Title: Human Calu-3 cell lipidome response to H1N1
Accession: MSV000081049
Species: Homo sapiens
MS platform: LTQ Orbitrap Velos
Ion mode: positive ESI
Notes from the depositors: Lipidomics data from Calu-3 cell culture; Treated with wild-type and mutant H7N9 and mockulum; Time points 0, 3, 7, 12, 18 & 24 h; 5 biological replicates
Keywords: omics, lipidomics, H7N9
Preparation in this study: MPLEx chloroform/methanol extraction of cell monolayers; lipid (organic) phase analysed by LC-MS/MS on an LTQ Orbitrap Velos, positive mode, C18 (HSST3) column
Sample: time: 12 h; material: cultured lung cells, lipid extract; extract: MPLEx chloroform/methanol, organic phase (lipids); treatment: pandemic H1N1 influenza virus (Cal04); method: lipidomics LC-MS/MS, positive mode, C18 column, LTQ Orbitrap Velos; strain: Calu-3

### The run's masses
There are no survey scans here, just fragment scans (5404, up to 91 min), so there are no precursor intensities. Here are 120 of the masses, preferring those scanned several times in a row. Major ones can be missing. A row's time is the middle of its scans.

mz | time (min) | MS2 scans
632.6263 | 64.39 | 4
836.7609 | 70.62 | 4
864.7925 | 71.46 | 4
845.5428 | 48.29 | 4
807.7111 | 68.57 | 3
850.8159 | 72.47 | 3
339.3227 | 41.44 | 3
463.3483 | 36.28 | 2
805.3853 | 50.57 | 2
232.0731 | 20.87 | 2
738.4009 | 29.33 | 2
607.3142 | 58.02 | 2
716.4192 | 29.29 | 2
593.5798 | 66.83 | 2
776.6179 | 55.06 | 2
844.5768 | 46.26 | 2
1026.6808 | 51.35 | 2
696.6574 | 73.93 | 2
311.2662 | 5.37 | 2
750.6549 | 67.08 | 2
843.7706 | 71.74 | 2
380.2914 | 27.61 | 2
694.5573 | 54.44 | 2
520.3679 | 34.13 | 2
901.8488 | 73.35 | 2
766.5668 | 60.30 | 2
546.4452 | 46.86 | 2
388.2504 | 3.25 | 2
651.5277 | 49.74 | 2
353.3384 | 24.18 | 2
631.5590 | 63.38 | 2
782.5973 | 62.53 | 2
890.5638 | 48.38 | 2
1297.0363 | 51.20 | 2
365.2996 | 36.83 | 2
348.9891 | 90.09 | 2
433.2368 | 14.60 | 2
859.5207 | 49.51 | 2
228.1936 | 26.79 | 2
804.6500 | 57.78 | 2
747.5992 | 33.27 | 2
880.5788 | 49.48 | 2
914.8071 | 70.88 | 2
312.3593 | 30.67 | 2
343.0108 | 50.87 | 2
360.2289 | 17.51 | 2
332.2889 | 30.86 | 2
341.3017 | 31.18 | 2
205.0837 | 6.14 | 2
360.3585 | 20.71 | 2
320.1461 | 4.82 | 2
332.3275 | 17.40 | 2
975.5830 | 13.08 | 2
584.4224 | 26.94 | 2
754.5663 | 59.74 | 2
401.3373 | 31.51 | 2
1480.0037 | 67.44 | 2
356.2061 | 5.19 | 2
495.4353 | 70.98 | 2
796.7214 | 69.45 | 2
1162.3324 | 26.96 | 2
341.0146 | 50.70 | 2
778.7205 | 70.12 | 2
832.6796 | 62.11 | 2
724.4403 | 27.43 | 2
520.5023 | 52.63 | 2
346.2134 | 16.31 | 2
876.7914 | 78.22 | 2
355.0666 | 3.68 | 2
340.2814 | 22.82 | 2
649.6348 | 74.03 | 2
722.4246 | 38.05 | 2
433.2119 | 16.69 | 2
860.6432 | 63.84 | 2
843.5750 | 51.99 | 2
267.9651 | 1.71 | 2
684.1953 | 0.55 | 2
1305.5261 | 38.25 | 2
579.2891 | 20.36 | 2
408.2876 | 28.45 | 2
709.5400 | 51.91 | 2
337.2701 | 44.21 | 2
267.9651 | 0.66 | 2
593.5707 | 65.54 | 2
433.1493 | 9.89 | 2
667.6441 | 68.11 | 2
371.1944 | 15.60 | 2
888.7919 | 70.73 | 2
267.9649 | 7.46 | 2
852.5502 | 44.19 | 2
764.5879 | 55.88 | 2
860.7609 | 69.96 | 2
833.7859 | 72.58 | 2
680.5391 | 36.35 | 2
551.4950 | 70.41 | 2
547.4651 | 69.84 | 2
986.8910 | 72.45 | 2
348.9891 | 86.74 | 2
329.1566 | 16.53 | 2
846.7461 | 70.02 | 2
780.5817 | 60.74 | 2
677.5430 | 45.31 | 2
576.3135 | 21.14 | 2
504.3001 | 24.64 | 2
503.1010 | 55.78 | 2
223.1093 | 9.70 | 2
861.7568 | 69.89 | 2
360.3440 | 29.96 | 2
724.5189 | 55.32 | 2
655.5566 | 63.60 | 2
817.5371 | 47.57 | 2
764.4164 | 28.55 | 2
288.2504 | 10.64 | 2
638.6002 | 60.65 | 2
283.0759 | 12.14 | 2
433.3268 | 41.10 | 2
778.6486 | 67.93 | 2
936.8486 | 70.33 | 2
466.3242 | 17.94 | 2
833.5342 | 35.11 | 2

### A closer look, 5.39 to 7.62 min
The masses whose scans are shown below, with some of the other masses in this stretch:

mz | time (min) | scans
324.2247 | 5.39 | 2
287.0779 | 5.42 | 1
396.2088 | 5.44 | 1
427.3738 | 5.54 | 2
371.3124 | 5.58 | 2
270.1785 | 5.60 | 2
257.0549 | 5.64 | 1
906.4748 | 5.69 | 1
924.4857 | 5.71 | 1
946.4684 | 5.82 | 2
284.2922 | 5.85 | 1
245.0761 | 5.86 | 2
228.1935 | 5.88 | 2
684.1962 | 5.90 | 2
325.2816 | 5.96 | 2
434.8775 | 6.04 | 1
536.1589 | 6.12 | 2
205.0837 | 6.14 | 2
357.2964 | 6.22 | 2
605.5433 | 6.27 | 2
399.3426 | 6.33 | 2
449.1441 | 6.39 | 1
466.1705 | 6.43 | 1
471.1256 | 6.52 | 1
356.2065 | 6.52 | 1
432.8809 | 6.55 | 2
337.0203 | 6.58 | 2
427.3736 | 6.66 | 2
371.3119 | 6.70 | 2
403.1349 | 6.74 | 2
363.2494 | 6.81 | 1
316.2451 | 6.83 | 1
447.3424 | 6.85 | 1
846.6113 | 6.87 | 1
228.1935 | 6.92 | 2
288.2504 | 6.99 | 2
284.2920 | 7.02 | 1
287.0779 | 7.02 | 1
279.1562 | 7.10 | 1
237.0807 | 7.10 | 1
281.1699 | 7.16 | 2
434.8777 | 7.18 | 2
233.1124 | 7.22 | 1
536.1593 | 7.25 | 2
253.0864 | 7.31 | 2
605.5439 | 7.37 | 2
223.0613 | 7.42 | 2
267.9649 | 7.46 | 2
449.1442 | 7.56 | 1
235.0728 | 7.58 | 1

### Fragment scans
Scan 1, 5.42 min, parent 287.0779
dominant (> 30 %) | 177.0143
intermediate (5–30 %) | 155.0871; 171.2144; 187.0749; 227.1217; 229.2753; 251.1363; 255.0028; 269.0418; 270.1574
Tentative composition C9H21O6P2+. A better scan would help confirm this. Some main peaks are unassigned, so the spectrum may be mixed.

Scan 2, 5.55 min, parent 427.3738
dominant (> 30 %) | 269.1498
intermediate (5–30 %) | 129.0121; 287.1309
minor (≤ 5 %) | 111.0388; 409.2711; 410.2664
Ion formula C26H51O4+; adduct and structure open. A better scan would help confirm this. Some main peaks are unassigned, so the spectrum may be mixed.

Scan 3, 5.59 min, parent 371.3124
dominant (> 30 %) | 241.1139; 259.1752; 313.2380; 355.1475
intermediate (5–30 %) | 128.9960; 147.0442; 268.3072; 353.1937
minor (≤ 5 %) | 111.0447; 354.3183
Ion formula C22H43O4+; adduct and structure open. A better scan would help confirm this. Some main peaks are unassigned, so the spectrum may be mixed.

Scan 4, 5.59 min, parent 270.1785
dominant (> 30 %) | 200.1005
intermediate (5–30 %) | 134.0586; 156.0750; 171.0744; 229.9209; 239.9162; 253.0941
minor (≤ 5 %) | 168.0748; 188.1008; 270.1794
By mass alone: 171.0744 C7H11N2O3+, 156.0750 C6H10N3O2+. Candidate ion formulas, none certain: C13H24N3O3+, score 0.50.

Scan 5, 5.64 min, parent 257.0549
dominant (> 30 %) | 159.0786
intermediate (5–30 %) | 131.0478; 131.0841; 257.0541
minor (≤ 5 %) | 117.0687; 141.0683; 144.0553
Mass differences fit H3PO4 to 159.0786. Candidate ion formulas, none certain: C11H14O5P+, score 0.78; C13H14KO3+, score 0.15. If right, neutral C11H13O5P, [M+H]+. Under C11H14O5P+: fragment formulas: 159.0786 C11H11O+, 131.0841 C10H11+, 131.0478 C9H7O+.

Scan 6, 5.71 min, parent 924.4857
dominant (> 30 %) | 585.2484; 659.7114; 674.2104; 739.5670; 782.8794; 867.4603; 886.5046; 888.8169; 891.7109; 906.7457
Tentative composition C47H74NO17+. Some main peaks are unassigned, so the spectrum may be mixed.

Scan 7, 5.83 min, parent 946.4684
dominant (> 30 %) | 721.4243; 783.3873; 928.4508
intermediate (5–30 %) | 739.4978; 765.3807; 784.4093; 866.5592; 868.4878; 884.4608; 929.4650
Tentative composition C47H73NNaO17+.

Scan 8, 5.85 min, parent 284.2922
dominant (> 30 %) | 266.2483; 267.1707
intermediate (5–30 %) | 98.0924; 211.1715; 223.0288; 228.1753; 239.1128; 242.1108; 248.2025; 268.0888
Tentative composition C18H38NO+. Some main peaks are unassigned, so the spectrum may be mixed.

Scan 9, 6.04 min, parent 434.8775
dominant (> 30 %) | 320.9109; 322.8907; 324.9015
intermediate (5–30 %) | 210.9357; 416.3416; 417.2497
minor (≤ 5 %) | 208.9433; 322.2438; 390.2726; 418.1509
Reads as inorganic or metal-containing ion. A better scan would help confirm this. Confidence 0.71.

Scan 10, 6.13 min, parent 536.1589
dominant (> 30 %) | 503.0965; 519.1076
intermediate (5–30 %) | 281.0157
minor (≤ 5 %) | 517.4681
Reads as siloxane background ion. A better scan would help confirm this. Confidence 0.93.

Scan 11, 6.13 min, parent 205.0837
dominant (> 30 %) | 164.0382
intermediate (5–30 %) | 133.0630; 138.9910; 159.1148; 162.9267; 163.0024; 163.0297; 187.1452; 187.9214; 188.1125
By mass alone: 133.0630 C9H9O+.

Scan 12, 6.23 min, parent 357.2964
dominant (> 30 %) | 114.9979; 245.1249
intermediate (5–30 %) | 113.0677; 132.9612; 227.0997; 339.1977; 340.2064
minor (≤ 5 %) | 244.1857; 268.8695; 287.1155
Ion formula C21H41O4+; adduct and structure open. A better scan would help confirm this. Some main peaks are unassigned, so the spectrum may be mixed.

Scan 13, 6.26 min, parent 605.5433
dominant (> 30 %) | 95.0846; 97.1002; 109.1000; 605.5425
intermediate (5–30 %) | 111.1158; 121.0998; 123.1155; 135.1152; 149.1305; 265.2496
Ion formula C39H73O4+; adduct and structure open. Confidence 0.96. Likely class: Glycerolipids.
Fragment ions: 605.5425 precursor; 265.2496 C18H33O+; 149.1305 C11H17+; 135.1152 C10H15+; 123.1155 C9H15+; 121.0998 C9H13+; 111.1158 C8H15+; 109.1000 C8H13+; 97.1002 C7H13+; 95.0846 C7H11+

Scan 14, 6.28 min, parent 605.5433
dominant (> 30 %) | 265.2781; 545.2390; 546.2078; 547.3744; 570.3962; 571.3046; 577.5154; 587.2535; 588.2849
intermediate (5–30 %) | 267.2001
Ion formula C39H73O4+; adduct and structure open. A better scan would help confirm this. Some main peaks are unassigned, so the spectrum may be mixed.

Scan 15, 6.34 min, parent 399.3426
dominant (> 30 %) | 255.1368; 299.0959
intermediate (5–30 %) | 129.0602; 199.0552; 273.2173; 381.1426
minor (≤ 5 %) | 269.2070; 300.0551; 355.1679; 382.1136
Ion formula C24H47O4+; adduct and structure open. A better scan would help confirm this. Some main peaks are unassigned, so the spectrum may be mixed.

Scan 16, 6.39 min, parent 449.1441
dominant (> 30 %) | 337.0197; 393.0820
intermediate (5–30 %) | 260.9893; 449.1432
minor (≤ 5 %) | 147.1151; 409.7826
Likely formula C19H30O8P2 ([M+H]+, ion C19H31O8P2+). Confidence 0.72.
Fragment ions: 449.1432 precursor; 393.0820 C15H23O8P2+; 337.0197 C11H15O8P2+; 260.9893 C5H11O8P2+; 147.1151 C11H15+
Ranked candidates for C19H30O8P2 [M+H]+: CC(C)(C)c1ccc(OP2(=O)OCC3(COP(=O)(O)OC3)CO2)c(C(C)(C)C)c1: 0.32; other: 0.68

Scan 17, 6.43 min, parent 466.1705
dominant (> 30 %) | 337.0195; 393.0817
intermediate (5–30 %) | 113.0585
Comes out with scan 16, and the two masses fit one molecule, C19H30O8P2, as [M+H]+ there and [M+NH4]+ here. The ion is then C19H34NO8P2+.
Fragment ions: 393.0817 C15H23O8P2+; 337.0195 C11H15O8P2+; 113.0585 C6H9O2+

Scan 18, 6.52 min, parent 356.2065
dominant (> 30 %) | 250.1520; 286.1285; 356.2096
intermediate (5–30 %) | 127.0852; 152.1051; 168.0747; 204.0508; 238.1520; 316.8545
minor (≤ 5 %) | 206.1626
By mass alone: 168.0747 C7H10N3O2+, 152.1051 C9H14NO+, 127.0852 C6H11N2O+. Candidate ion formulas, none certain: C17H31N3O3P+, score 0.18.

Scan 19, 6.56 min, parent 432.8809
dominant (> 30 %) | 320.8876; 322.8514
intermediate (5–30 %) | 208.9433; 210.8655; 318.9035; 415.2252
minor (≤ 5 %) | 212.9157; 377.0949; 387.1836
Reads as inorganic or metal-containing ion. A better scan would help confirm this. Confidence 0.78.

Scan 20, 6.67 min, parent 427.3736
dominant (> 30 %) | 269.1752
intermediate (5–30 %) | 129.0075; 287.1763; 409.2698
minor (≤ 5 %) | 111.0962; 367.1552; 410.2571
Ion formula C26H51O4+; adduct and structure open. A better scan would help confirm this. Some main peaks are unassigned, so the spectrum may be mixed.

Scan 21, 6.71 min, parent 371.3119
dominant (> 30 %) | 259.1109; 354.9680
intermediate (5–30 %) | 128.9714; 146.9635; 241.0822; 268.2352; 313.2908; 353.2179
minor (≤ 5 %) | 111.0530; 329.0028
Ion formula C22H43O4+; adduct and structure open. A better scan would help confirm this. Some main peaks are unassigned, so the spectrum may be mixed.

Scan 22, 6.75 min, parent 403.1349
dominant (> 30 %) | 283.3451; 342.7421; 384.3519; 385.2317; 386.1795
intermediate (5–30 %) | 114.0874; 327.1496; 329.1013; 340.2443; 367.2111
Ion formula C21H23O8+; adduct and structure open. A better scan would help confirm this. Some main peaks are unassigned, so the spectrum may be mixed.

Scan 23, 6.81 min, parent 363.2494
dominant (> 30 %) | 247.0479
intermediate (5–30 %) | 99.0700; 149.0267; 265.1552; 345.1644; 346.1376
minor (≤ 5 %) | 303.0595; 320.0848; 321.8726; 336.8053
Tentative composition C22H35O4+. Some main peaks are unassigned, so the spectrum may be mixed.

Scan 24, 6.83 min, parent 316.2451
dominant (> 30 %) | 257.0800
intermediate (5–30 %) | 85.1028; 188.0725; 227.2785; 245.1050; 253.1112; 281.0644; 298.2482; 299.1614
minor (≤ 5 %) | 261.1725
Tentative composition C17H34NO4+. Some main peaks are unassigned, so the spectrum may be mixed.

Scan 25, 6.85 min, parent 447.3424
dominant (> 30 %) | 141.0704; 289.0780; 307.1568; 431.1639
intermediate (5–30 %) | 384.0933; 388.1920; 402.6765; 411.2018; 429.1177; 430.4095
Tentative composition C28H47O4+. Some main peaks are unassigned, so the spectrum may be mixed.

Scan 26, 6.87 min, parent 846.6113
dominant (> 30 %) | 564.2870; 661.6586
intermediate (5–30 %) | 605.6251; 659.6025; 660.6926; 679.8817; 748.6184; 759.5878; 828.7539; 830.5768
Tentatively the lipid PS 40:1 (C46H88NO10P, [M+H]+). A better scan would help confirm this. Confidence 0.61.
Fragment ions: 659.6025 C40H84O4P+; 564.2870 C26H47NO10P+

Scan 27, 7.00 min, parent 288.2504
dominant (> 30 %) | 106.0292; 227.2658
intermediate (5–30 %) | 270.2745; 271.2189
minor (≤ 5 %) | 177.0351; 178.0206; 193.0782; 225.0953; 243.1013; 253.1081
Tentative composition C16H34NO3+.

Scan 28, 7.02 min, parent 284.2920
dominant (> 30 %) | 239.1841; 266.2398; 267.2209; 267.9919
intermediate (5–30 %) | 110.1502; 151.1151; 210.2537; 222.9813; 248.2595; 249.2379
Tentative composition C18H38NO+. Some main peaks are unassigned, so the spectrum may be mixed.

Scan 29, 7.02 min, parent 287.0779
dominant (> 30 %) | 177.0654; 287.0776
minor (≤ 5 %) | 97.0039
Tentative composition C9H21O6P2+. Confidence 0.67.
Fragment ions: 287.0776 precursor; 177.0654 C7H14O3P+
Ranked candidates for C9H20O6P2 [M+H]+: CCC1(COP(C)(=O)OC)COP(C)(=O)OC1: 0.29; other: 0.71

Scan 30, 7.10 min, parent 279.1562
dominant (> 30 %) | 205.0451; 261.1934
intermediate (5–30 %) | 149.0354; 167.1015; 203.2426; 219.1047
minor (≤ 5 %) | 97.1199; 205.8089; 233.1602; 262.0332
Tentative composition C16H23O4+. A better scan would help confirm this. Some main peaks are unassigned, so the spectrum may be mixed.

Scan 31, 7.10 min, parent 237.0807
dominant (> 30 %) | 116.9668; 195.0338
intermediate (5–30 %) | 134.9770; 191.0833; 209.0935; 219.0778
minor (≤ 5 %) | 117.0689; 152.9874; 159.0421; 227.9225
Reads as inorganic or metal-containing ion. Confidence 0.93.

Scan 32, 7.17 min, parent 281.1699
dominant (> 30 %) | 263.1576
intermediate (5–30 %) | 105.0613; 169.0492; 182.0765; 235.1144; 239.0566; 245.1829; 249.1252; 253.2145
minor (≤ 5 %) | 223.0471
Tentative composition C14H26NaO4+.

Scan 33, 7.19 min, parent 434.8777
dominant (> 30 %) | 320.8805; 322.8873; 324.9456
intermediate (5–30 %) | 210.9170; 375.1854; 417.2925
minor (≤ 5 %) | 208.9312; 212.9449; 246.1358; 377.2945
Reads as inorganic or metal-containing ion. Confidence 0.80.

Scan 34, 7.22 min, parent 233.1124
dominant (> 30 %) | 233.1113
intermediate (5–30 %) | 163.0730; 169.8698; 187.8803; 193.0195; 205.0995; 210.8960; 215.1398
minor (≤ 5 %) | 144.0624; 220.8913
Not annotated.

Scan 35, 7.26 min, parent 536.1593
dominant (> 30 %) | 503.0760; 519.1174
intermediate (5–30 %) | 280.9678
Reads as siloxane background ion. A better scan would help confirm this. Confidence 0.93.

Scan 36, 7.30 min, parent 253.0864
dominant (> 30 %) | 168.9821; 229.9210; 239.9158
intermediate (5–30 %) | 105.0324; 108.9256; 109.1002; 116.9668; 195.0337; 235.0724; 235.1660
By mass alone: 109.1002 C8H13+.

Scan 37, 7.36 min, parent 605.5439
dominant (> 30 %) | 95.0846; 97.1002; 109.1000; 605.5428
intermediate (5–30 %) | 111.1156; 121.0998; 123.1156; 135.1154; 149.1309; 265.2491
Ion formula C39H73O4+; adduct and structure open. Confidence 0.96. Likely class: Glycerolipids.
Fragment ions: 605.5428 precursor; 265.2491 C18H33O+; 149.1309 C11H17+; 135.1154 C10H15+; 123.1156 C9H15+; 121.0998 C9H13+; 111.1156 C8H15+; 109.1000 C8H13+; 97.1002 C7H13+; 95.0846 C7H11+

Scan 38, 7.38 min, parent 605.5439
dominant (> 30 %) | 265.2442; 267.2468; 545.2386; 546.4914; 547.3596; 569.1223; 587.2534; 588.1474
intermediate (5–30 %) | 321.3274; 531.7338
Ion formula C39H73O4+; adduct and structure open. A better scan would help confirm this. Some main peaks are unassigned, so the spectrum may be mixed.

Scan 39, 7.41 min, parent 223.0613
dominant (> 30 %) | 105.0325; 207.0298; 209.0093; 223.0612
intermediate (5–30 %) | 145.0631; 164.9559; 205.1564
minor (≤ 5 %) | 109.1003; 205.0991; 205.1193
Unassigned.

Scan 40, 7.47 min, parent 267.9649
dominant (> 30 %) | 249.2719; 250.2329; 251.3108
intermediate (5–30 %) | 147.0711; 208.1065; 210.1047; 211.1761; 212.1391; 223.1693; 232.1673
Reads as inorganic or metal-containing ion. A better scan would help confirm this. Confidence 0.76.

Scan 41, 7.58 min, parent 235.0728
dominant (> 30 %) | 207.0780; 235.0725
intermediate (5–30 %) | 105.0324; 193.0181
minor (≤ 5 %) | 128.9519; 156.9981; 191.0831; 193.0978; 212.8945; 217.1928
Tentative composition C16H11O2+. Confidence 0.85.
Fragment ions: 235.0725 precursor; 207.0780 C15H11O+; 191.0831 C15H11+; 105.0324 C7H5O+

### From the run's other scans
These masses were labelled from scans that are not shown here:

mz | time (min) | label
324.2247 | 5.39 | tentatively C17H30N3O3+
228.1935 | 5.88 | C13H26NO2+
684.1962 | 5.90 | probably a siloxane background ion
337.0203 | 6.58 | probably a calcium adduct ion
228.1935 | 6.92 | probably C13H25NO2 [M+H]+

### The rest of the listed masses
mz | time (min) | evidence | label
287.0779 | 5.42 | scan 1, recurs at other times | tentatively C9H21O6P2+ (the spectrum may be mixed) (perhaps background, or a peak's tail)
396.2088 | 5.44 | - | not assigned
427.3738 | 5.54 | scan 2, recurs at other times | probably C26H51O4+ (the spectrum may be mixed) (perhaps background, or a peak's tail)
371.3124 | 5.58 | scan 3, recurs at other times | probably C22H43O4+ (the spectrum may be mixed) (perhaps background, or a peak's tail)
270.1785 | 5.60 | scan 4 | not assigned
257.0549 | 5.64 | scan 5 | not assigned
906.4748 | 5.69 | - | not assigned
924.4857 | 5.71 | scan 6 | tentatively C47H74NO17+ (the spectrum may be mixed)
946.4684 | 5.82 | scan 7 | tentatively C47H73NNaO17+
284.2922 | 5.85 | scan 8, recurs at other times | tentatively C18H38NO+ (the spectrum may be mixed) (perhaps background, or a peak's tail)
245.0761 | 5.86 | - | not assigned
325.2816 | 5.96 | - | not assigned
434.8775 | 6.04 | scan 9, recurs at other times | probably an inorganic or metal-containing ion (perhaps background, or a peak's tail)
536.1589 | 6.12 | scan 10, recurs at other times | probably a siloxane background ion (perhaps background, or a peak's tail)
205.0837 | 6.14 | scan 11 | not assigned
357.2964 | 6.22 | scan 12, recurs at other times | probably C21H41O4+ (the spectrum may be mixed) (perhaps background, or a peak's tail)
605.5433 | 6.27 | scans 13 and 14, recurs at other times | C39H73O4+ (perhaps background, or a peak's tail)
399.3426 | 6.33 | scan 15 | probably C24H47O4+ (the spectrum may be mixed)
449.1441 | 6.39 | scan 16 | probably C19H30O8P2 [M+H]+
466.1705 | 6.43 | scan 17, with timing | probably [M+NH4]+ of the molecule that gives 449.1441 (C19H30O8P2)
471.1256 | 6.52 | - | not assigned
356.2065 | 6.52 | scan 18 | not assigned
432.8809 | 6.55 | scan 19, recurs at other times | probably an inorganic or metal-containing ion (perhaps background, or a peak's tail)
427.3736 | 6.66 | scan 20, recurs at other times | probably C26H51O4+ (the spectrum may be mixed) (perhaps background, or a peak's tail)
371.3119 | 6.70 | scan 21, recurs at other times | probably C22H43O4+ (the spectrum may be mixed) (perhaps background, or a peak's tail)
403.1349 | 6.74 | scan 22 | probably C21H23O8+ (the spectrum may be mixed)
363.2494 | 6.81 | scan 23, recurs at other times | tentatively C22H35O4+ (the spectrum may be mixed) (perhaps background, or a peak's tail)
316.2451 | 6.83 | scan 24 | tentatively C17H34NO4+ (the spectrum may be mixed)
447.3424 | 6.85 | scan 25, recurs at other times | tentatively C28H47O4+ (the spectrum may be mixed) (perhaps background, or a peak's tail)
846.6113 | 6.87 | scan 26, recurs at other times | tentatively PS 40:1, C46H88NO10P [M+H]+ (perhaps background, or a peak's tail)
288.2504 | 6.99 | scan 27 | tentatively C16H34NO3+
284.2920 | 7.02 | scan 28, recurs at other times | tentatively C18H38NO+ (the spectrum may be mixed) (perhaps background, or a peak's tail)
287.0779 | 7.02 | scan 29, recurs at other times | tentatively C9H21O6P2+ (perhaps background, or a peak's tail)
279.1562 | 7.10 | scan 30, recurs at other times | tentatively C16H23O4+ (the spectrum may be mixed) (perhaps background, or a peak's tail)
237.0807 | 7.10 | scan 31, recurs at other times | probably an inorganic or metal-containing ion (perhaps background, or a peak's tail)
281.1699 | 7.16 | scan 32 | tentatively C14H26NaO4+
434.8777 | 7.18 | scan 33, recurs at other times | probably an inorganic or metal-containing ion (perhaps background, or a peak's tail)
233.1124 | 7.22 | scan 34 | not assigned
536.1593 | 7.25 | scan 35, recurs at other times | probably a siloxane background ion (perhaps background, or a peak's tail)
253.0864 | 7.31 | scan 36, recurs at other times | not assigned (perhaps background, or a peak's tail)
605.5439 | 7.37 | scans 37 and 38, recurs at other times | C39H73O4+ (perhaps background, or a peak's tail)
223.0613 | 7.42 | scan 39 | not assigned
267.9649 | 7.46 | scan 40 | probably an inorganic or metal-containing ion
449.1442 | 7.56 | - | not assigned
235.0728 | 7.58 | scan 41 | tentatively C16H11O2+

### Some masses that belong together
- At 6.39 min, 2 masses probably come from one molecule, C19H30O8P2: 449.1441 [M+H]+ and 466.1705 [M+NH4]+.